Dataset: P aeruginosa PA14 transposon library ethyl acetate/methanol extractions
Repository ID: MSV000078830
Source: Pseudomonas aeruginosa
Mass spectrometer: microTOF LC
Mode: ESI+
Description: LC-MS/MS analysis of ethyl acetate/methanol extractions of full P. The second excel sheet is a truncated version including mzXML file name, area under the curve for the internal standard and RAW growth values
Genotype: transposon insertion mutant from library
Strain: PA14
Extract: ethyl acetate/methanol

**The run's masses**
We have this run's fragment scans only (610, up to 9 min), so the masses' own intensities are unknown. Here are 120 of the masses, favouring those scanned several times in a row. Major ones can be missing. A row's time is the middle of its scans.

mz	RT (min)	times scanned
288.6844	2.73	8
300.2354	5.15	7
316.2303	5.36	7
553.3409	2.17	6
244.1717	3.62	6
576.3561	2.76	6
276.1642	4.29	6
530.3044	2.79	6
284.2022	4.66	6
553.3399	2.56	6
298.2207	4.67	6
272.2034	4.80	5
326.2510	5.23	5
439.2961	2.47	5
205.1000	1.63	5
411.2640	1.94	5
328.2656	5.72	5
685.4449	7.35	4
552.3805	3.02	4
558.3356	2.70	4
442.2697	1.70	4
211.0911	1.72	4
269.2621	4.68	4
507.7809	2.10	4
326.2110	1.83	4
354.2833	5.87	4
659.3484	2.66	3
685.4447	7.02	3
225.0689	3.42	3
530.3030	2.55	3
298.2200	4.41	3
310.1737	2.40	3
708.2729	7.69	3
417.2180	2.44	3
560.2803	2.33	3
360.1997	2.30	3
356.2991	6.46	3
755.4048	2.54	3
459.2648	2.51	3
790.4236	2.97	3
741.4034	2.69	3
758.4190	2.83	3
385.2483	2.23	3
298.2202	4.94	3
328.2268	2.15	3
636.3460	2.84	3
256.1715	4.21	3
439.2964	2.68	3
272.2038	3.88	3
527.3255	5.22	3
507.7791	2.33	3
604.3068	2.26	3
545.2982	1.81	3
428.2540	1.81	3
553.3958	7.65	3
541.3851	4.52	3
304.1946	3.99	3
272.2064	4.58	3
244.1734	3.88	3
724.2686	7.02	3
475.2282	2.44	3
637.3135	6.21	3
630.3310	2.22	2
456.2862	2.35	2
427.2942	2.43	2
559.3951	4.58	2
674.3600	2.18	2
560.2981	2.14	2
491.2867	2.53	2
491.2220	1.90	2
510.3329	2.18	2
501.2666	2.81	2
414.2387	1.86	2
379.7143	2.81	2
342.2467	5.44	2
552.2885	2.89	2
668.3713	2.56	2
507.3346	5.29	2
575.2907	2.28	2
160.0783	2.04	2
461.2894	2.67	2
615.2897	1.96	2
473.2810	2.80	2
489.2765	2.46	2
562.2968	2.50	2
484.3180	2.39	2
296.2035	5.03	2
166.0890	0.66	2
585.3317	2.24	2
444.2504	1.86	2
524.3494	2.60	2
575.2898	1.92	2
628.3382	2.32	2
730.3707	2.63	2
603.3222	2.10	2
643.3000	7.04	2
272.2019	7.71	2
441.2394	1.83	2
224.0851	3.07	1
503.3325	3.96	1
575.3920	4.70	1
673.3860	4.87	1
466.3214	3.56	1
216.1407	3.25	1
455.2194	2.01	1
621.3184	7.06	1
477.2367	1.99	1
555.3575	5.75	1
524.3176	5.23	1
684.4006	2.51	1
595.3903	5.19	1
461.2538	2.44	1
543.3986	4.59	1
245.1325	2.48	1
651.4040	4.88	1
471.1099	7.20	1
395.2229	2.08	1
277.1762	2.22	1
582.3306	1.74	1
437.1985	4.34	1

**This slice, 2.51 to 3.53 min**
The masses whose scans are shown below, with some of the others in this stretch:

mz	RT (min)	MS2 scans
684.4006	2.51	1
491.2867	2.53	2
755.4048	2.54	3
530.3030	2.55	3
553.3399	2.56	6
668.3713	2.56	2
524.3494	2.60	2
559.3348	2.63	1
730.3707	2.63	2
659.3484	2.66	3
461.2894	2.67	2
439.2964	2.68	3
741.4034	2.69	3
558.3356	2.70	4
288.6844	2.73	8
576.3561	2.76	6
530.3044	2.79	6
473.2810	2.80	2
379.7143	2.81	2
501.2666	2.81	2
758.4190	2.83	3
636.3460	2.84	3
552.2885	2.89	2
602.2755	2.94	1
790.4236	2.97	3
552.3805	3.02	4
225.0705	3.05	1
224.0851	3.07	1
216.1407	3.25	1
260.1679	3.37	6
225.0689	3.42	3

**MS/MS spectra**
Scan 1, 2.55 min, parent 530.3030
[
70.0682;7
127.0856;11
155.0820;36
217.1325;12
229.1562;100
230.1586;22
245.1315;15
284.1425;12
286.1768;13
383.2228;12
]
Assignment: Tentatively CCC(C)C(NC(=O)C1CCCN1C(=O)CNC(=O)C1CCCN1C(=O)C(N)Cc1ccccc1)C(=O)O or a related isomer (C27H39N5O6, [M+H]+). This scan alone may not settle the call.
Peak assignments:
  245.1315 C19H17+
  217.1325 C13H17N2O+
  155.0820 C7H11N2O2+
  127.0856 C6H11N2O+
Possible structures for C27H39N5O6 [M+H]+ (probability):
  0.33 CCC(C)C(NC(=O)C1CCCN1C(=O)CNC(=O)C1CCCN1C(=O)C(N)Cc1ccccc1)C(=O)O
  0.07 CC(C)CC(NC(=O)C1CCCN1C(=O)CNC(=O)C1CCCN1C(=O)C(N)Cc1ccccc1)C(=O)O (in silico)
  0.03 CCC(C)C(NC(=O)C1CCCN1C(=O)C(Cc1ccccc1)NC(=O)C1CCCN1C(=O)CN)C(=O)O
  0.57 not listed

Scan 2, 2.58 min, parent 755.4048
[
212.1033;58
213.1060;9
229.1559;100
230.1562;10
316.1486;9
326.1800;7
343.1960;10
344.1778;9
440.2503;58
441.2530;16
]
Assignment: Ion C33H55N8O12+, likely [M+H]+ of C33H54N8O12; structure open.
Peak assignments:
  230.1562 C15H20NO+
  229.1559 C11H21N2O3+
  212.1033 C9H14N3O3+

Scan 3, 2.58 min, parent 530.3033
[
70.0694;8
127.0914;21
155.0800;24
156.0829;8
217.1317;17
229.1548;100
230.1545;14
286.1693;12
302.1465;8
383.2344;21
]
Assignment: Tentatively CCC(C)C(NC(=O)C1CCCN1C(=O)CNC(=O)C1CCCN1C(=O)C(N)Cc1ccccc1)C(=O)O or a related isomer (C27H39N5O6, [M+H]+). Class: Polypeptides.
Peak assignments:
  383.2344 C23H31N2O3+ (loss of C4H9N3O3)
  230.1545 C15H20NO+
  229.1548 C11H21N2O3+
Possible structures for C27H39N5O6 [M+H]+ (probability):
  0.36 CCC(C)C(NC(=O)C1CCCN1C(=O)CNC(=O)C1CCCN1C(=O)C(N)Cc1ccccc1)C(=O)O
  0.08 CC(C)CC(NC(=O)C1CCCN1C(=O)CNC(=O)C1CCCN1C(=O)C(N)Cc1ccccc1)C(=O)O (in silico)
  0.04 CCC(C)C(NC(=O)C1CCCN1C(=O)C(Cc1ccccc1)NC(=O)C1CCCN1C(=O)CN)C(=O)O
  0.52 not listed

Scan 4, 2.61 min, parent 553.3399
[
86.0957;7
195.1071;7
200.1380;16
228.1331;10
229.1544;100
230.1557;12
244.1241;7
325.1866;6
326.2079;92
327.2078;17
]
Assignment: Tentatively CCC(C)C(NC(=O)C(N)CC(N)=O)C(=O)N1CCCC1C(=O)N1CCCC1C(=O)NC(CC(C)C)C(=O)O or a related isomer (C26H44N6O7, [M+H]+). This scan alone may not settle the call.
Peak assignments:
  244.1241 C5H18N5O6+
  229.1544 C11H21N2O3+
  228.1331 C10H18N3O3+
  195.1071 C5H15N4O4+
  86.0957 C5H12N+
Possible structures for C26H44N6O7 [M+H]+ (probability):
  0.28 CCC(C)C(NC(=O)C(N)CC(N)=O)C(=O)N1CCCC1C(=O)N1CCCC1C(=O)NC(CC(C)C)C(=O)O
  0.08 CCC(C)C(NC(=O)C1CCCN1C(=O)C1CCCN1C(=O)C(NC(=O)C(N)CC(N)=O)C(C)CC)C(=O)O (in silico)
  0.64 not listed

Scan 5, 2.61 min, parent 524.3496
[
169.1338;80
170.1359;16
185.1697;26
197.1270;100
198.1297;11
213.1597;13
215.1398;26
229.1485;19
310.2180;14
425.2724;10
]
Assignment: Tentatively CC(C)CC(NC(=O)C(N)C(C)C)C(=O)N1CCCC1C(=O)NC(C(=O)N1CCCC1C(=O)O)C(C)C or a related isomer (C26H45N5O6, [M+H]+). This scan alone may not settle the call.
Peak assignments:
  425.2724 C21H37N4O5+ (loss of C5H9NO)
  215.1398 C10H19N2O3+
  213.1597 C11H21N2O2+
  169.1338 C9H17N2O+

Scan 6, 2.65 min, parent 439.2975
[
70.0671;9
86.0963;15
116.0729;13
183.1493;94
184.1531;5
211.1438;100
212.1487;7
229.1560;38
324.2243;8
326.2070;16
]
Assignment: Ion C22H39N4O5+, likely [M+H]+ of C22H38N4O5; structure open. This scan alone may not settle the call.
Peak assignments:
  326.2070 C16H28N3O4+ (loss of C6H11NO)
  324.2243 C17H30N3O3+ (loss of C5H9NO2)
  211.1438 C11H19N2O2+
  183.1493 C10H19N2O+
  86.0963 C5H12N+

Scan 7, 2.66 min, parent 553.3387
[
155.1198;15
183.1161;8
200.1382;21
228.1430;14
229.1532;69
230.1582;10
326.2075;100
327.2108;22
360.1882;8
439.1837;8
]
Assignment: Tentatively CCC(C)C(NC(=O)C(N)CC(N)=O)C(=O)N1CCCC1C(=O)N1CCCC1C(=O)NC(CC(C)C)C(=O)O or a related isomer (C26H44N6O7, [M+H]+). This scan alone may not settle the call.
Peak assignments:
  229.1532 C11H21N2O3+
  228.1430 C9H18N5O2+
  200.1382 C9H18N3O2+
  183.1161 C14H15+
Possible structures for C26H44N6O7 [M+H]+ (probability):
  0.28 CCC(C)C(NC(=O)C(N)CC(N)=O)C(=O)N1CCCC1C(=O)N1CCCC1C(=O)NC(CC(C)C)C(=O)O
  0.08 CCC(C)C(NC(=O)C1CCCN1C(=O)C1CCCN1C(=O)C(NC(=O)C(N)CC(N)=O)C(C)CC)C(=O)O (in silico)
  0.64 not listed

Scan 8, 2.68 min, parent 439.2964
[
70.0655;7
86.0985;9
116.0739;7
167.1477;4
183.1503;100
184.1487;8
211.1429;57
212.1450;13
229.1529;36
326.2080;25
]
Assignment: Ion C22H39N4O5+, likely [M+H]+ of C22H38N4O5; structure open. This scan alone may not settle the call.
Peak assignments:
  229.1529 C11H21N2O3+
  211.1429 C11H19N2O2+
  183.1503 C10H19N2O+
  70.0655 C4H8N+
Possible structures for C22H38N4O5 [M+H]+ (probability):
  0.05 CCC(C)C(N)C(=O)N1CCCC1C(=O)NC(CC(C)C)C(=O)N1CCCC1C(=O)O (in silico)
  0.04 CC(C)CC(N)C(=O)N1CCCC1C(=O)NC(CC(C)C)C(=O)N1CCCC1C(=O)O (in silico)
  0.03 CCC(C)C(NC(=O)C1CCCN1C(=O)C(N)CC(C)C)C(=O)N1CCCC1C(=O)O (in silico)
  0.88 not listed

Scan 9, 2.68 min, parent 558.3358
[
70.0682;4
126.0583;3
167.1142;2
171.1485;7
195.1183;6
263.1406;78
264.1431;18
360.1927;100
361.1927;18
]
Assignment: [M+H]+ of C29H43N5O6; probably CC(C)C(N)C(=O)NC(C(=O)N1CCCC1C(=O)N1CCCC1C(=O)NC(Cc1ccccc1)C(=O)O)C(C)C or a near isomer.
Peak assignments:
  360.1927 C19H26N3O4+ (loss of C10H18N2O2)
  195.1183 C15H15+
  171.1485 C9H19N2O+

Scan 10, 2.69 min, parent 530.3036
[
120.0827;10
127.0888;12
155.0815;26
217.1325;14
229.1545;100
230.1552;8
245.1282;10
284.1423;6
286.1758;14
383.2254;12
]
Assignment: Tentatively CCC(C)C(NC(=O)C1CCCN1C(=O)CNC(=O)C1CCCN1C(=O)C(N)Cc1ccccc1)C(=O)O or a related isomer (C27H39N5O6, [M+H]+). Class: Polypeptides.
Peak assignments:
  286.1758 C13H24N3O4+
  245.1282 C14H17N2O2+
  229.1545 C11H21N2O3+
  217.1325 C13H17N2O+
  155.0815 C7H11N2O2+
Possible structures for C27H39N5O6 [M+H]+ (probability):
  0.36 CCC(C)C(NC(=O)C1CCCN1C(=O)CNC(=O)C1CCCN1C(=O)C(N)Cc1ccccc1)C(=O)O
  0.08 CC(C)CC(NC(=O)C1CCCN1C(=O)CNC(=O)C1CCCN1C(=O)C(N)Cc1ccccc1)C(=O)O (in silico)
  0.04 CCC(C)C(NC(=O)C1CCCN1C(=O)C(Cc1ccccc1)NC(=O)C1CCCN1C(=O)CN)C(=O)O
  0.52 not listed

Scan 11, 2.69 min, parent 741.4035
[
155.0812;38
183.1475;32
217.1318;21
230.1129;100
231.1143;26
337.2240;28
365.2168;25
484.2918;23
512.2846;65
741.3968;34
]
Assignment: Tentatively CCC(C)C(NC(=O)C1CCCN1C(=O)CNC(=O)C1CCCN1C(=O)C(N)Cc1ccccc1)C(=O)N1CCCC1C(=O)NC(CC(N)=O)C(=O)O or a related isomer (C36H52N8O9, [M+H]+).
Peak assignments:
  741.3968 C36H53N8O9+ precursor
  155.0812 C7H11N2O2+

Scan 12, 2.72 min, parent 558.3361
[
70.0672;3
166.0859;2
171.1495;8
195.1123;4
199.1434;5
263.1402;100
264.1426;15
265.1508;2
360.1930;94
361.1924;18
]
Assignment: [M+H]+ of C29H43N5O6; probably CC(C)C(N)C(=O)NC(C(=O)N1CCCC1C(=O)N1CCCC1C(=O)NC(Cc1ccccc1)C(=O)O)C(C)C or a near isomer.
Peak assignments:
  360.1930 C19H26N3O4+ (loss of C10H18N2O2)
  199.1434 C10H19N2O2+
  171.1495 C9H19N2O+

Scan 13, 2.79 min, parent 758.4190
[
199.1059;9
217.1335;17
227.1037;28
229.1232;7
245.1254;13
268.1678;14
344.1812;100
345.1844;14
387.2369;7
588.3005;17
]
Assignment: Ion C37H56N7O10+, likely [M+H]+ of C37H55N7O10; structure open.
Peak assignments:
  245.1254 C9H17N4O4+
  217.1335 C13H17N2O+
Possible structures for C37H55N7O10 [M+H]+ (probability):
  0.22 CC(NC(=O)C(N)C(C)C)C(=O)N1CCCC1C(=O)NC(Cc1ccccc1)C(=O)N1CCCC1C(=O)NC(CCC(=O)O)C(=O)NC(C(=O)O)C(C)C (in silico)
  0.78 not listed

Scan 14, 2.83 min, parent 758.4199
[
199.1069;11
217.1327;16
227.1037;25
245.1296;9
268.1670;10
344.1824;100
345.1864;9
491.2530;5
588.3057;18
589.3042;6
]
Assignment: Ion C37H56N7O10+, likely [M+H]+ of C37H55N7O10; structure open.
Peak assignments:
  217.1327 C13H17N2O+
  199.1069 C9H15N2O3+
Possible structures for C37H55N7O10 [M+H]+ (probability):
  0.22 CC(NC(=O)C(N)C(C)C)C(=O)N1CCCC1C(=O)NC(Cc1ccccc1)C(=O)N1CCCC1C(=O)NC(CCC(=O)O)C(=O)NC(C(=O)O)C(C)C (in silico)
  0.78 not listed

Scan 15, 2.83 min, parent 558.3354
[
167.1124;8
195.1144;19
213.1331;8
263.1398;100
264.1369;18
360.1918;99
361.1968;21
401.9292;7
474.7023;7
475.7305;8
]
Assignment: Ion C29H44N5O6+, likely [M+H]+ of C29H43N5O6; structure open. This scan alone may not settle the call.
Peak assignments:
  213.1331 C9H17N4O2+
  195.1144 C10H15N2O2+
  167.1124 C4H15N4O3+

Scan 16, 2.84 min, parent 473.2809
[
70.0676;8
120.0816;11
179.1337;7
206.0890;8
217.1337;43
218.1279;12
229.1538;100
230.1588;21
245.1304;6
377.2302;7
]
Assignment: Ion C25H37N4O5+, likely [M+H]+ of C25H36N4O5; structure open. This scan alone may not settle the call.
Peak assignments:
  229.1538 C11H21N2O3+
  218.1279 C12H16N3O+
  217.1337 C13H17N2O+
  120.0816 C8H10N+
Possible structures for C25H36N4O5 [M+H]+ (probability):
  0.15 CCC(C)C(NC(=O)C1CCCN1C(=O)C(Cc1ccccc1)NC(=O)C1CCCN1)C(=O)O (in silico)
  0.03 CC(C)CC(NC(=O)C1CCCN1C(=O)C(Cc1ccccc1)NC(=O)C1CCCN1)C(=O)O (in silico)
  0.82 not listed

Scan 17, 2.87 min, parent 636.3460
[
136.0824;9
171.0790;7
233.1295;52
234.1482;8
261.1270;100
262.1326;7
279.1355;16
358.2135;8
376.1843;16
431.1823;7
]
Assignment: Best ion formula, uncertain: C34H46N5O7+. This scan alone may not settle the call.
Peak assignments:
  261.1270 C19H17O+
  234.1482 C14H20NO2+
  233.1295 C13H17N2O2+
Possible structures for C34H45N5O7 [M+H]+ (probability):
  0.20 CCC(C)C(NC(=O)C1CCCN1C(=O)C(N)Cc1ccc(O)cc1)C(=O)N1CCCC1C(=O)NC(Cc1ccccc1)C(=O)O
  0.15 CCC(C)C(NC(=O)C1CCCN1C(=O)C(Cc1ccccc1)NC(=O)C1CCCN1C(=O)C(N)Cc1ccc(O)cc1)C(=O)O
  0.65 not listed

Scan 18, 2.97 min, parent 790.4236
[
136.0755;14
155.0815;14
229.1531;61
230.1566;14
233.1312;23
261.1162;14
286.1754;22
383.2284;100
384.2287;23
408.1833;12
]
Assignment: Tentatively CCC(C)C(NC(=O)C1CCCN1C(=O)CNC(=O)C1CCCN1C(=O)C(Cc1ccccc1)NC(=O)C1CCCN1C(=O)C(N)Cc1ccc(O)cc1)C(=O)O or a related isomer (C41H55N7O9, [M+H]+).
Peak assignments:
  233.1312 C18H17+
  229.1531 C11H21N2O3+
  155.0815 C7H11N2O2+
  136.0755 C8H10NO+

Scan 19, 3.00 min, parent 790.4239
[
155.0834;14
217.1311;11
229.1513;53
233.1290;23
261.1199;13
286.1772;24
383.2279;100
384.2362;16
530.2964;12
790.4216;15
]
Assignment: Best ion formula, uncertain: C41H56N7O9+. This scan alone may not settle the call.
Peak assignments:
  790.4216 C41H56N7O9+ precursor
  261.1199 C9H17N4O5+
  233.1290 C13H17N2O2+
Possible structures for C41H55N7O9 [M+H]+ (probability):
  0.36 CCC(C)C(NC(=O)C1CCCN1C(=O)CNC(=O)C1CCCN1C(=O)C(Cc1ccccc1)NC(=O)C1CCCN1C(=O)C(N)Cc1ccc(O)cc1)C(=O)O
  0.64 not listed

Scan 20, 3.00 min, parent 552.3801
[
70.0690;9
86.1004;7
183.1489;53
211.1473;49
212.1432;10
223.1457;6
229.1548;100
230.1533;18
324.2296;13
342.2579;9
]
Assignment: Ion C28H50N5O6+, likely [M+H]+ of C28H49N5O6; structure open.
Peak assignments:
  342.2579 C21H32N3O+
  324.2296 C17H30N3O3+
  230.1533 C15H20NO+
  229.1548 C11H21N2O3+
  212.1432 C15H18N+
  211.1473 C16H19+
  183.1489 C10H19N2O+
Possible structures for C28H49N5O6 [M+H]+ (probability):
  0.15 CC(C)CC(N)C(=O)N1CCCC1C(=O)NC(CC(C)C)C(=O)N1CCCC1C(=O)NC(CC(C)C)C(=O)O
  0.03 CCC(C)C(N)C(=O)N1CCCC1C(=O)NC(C(=O)N1CCCC1C(=O)NC(C(=O)O)C(C)CC)C(C)CC (in silico)
  0.82 not listed

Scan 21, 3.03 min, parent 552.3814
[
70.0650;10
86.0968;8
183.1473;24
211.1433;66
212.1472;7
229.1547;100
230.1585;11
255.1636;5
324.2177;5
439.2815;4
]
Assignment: Ion C28H50N5O6+, likely [M+H]+ of C28H49N5O6; structure open.
Peak assignments:
  439.2815 C23H39N2O6+ (loss of C5H11N3)
  324.2177 C18H30NO4+
  255.1636 C8H23N4O5+
  229.1547 C11H21N2O3+
  211.1433 C11H19N2O2+
  86.0968 C5H12N+
  70.0650 C4H8N+
Possible structures for C28H49N5O6 [M+H]+ (probability):
  0.15 CC(C)CC(N)C(=O)N1CCCC1C(=O)NC(CC(C)C)C(=O)N1CCCC1C(=O)NC(CC(C)C)C(=O)O
  0.03 CCC(C)C(N)C(=O)N1CCCC1C(=O)NC(C(=O)N1CCCC1C(=O)NC(C(=O)O)C(C)CC)C(C)CC (in silico)
  0.82 not listed

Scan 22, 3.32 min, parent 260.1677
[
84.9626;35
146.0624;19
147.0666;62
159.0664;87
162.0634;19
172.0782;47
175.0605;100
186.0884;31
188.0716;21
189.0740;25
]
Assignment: Reads as calcium adduct ion (CaC15H26N+).

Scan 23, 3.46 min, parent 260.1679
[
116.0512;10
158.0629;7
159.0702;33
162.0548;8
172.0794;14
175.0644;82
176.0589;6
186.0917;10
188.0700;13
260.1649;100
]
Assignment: Reads as calcium adduct ion (CaC15H26N+).

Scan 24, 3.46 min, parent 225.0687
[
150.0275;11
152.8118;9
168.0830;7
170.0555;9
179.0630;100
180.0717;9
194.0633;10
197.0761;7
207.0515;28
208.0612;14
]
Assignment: Composition C13H9N2O2+; not identified further. This scan alone may not settle the call.

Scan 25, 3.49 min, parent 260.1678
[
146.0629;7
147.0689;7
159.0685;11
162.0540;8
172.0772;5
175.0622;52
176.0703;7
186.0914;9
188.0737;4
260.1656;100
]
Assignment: Reads as calcium adduct ion (CaC15H26N+).

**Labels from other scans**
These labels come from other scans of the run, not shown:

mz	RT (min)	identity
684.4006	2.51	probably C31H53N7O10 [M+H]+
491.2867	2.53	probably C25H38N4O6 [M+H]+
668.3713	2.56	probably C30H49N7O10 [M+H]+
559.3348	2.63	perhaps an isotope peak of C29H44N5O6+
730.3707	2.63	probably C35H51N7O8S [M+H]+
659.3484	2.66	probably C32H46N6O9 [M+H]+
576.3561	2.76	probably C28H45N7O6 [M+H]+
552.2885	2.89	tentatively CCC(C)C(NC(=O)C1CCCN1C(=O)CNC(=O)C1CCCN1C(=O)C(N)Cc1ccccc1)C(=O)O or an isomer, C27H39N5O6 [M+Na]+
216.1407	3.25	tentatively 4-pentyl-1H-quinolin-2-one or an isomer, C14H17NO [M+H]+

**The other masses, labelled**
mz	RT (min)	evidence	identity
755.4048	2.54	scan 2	probably C33H54N8O12 [M+H]+
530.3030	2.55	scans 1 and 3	tentatively CCC(C)C(NC(=O)C1CCCN1C(=O)CNC(=O)C1CCCN1C(=O)C(N)Cc1ccccc1)C(=O)O or an isomer, C27H39N5O6 [M+H]+
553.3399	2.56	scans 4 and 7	tentatively CCC(C)C(NC(=O)C(N)CC(N)=O)C(=O)N1CCCC1C(=O)N1CCCC1C(=O)NC(CC(C)C)C(=O)O or an isomer, C26H44N6O7 [M+H]+
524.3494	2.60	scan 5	tentatively CC(C)CC(NC(=O)C(N)C(C)C)C(=O)N1CCCC1C(=O)NC(C(=O)N1CCCC1C(=O)O)C(C)C or an isomer, C26H45N5O6 [M+H]+
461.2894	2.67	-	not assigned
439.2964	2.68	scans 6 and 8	probably C22H38N4O5 [M+H]+
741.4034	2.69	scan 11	tentatively CCC(C)C(NC(=O)C1CCCN1C(=O)CNC(=O)C1CCCN1C(=O)C(N)Cc1ccccc1)C(=O)N1CCCC1C(=O)NC(CC(N)=O)C(=O)O or an isomer, C36H52N8O9 [M+H]+
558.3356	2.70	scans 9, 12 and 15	likely CC(C)C(N)C(=O)NC(C(=O)N1CCCC1C(=O)N1CCCC1C(=O)NC(Cc1ccccc1)C(=O)O)C(C)C or an isomer, C29H43N5O6 [M+H]+
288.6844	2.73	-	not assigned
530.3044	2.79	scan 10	tentatively CCC(C)C(NC(=O)C1CCCN1C(=O)CNC(=O)C1CCCN1C(=O)C(N)Cc1ccccc1)C(=O)O or an isomer, C27H39N5O6 [M+H]+
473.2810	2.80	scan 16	probably C25H36N4O5 [M+H]+
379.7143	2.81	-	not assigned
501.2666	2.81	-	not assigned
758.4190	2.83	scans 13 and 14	probably C37H55N7O10 [M+H]+
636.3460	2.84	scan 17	tentatively C34H46N5O7+
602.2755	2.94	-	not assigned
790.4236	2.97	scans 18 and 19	tentatively CCC(C)C(NC(=O)C1CCCN1C(=O)CNC(=O)C1CCCN1C(=O)C(Cc1ccccc1)NC(=O)C1CCCN1C(=O)C(N)Cc1ccc(O)cc1)C(=O)O or an isomer, C41H55N7O9 [M+H]+
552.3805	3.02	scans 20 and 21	probably C28H49N5O6 [M+H]+
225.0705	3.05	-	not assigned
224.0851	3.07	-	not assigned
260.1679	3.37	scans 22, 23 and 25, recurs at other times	probably a calcium adduct ion (perhaps background, or a peak's tail)
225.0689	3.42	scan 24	probably C13H9N2O2+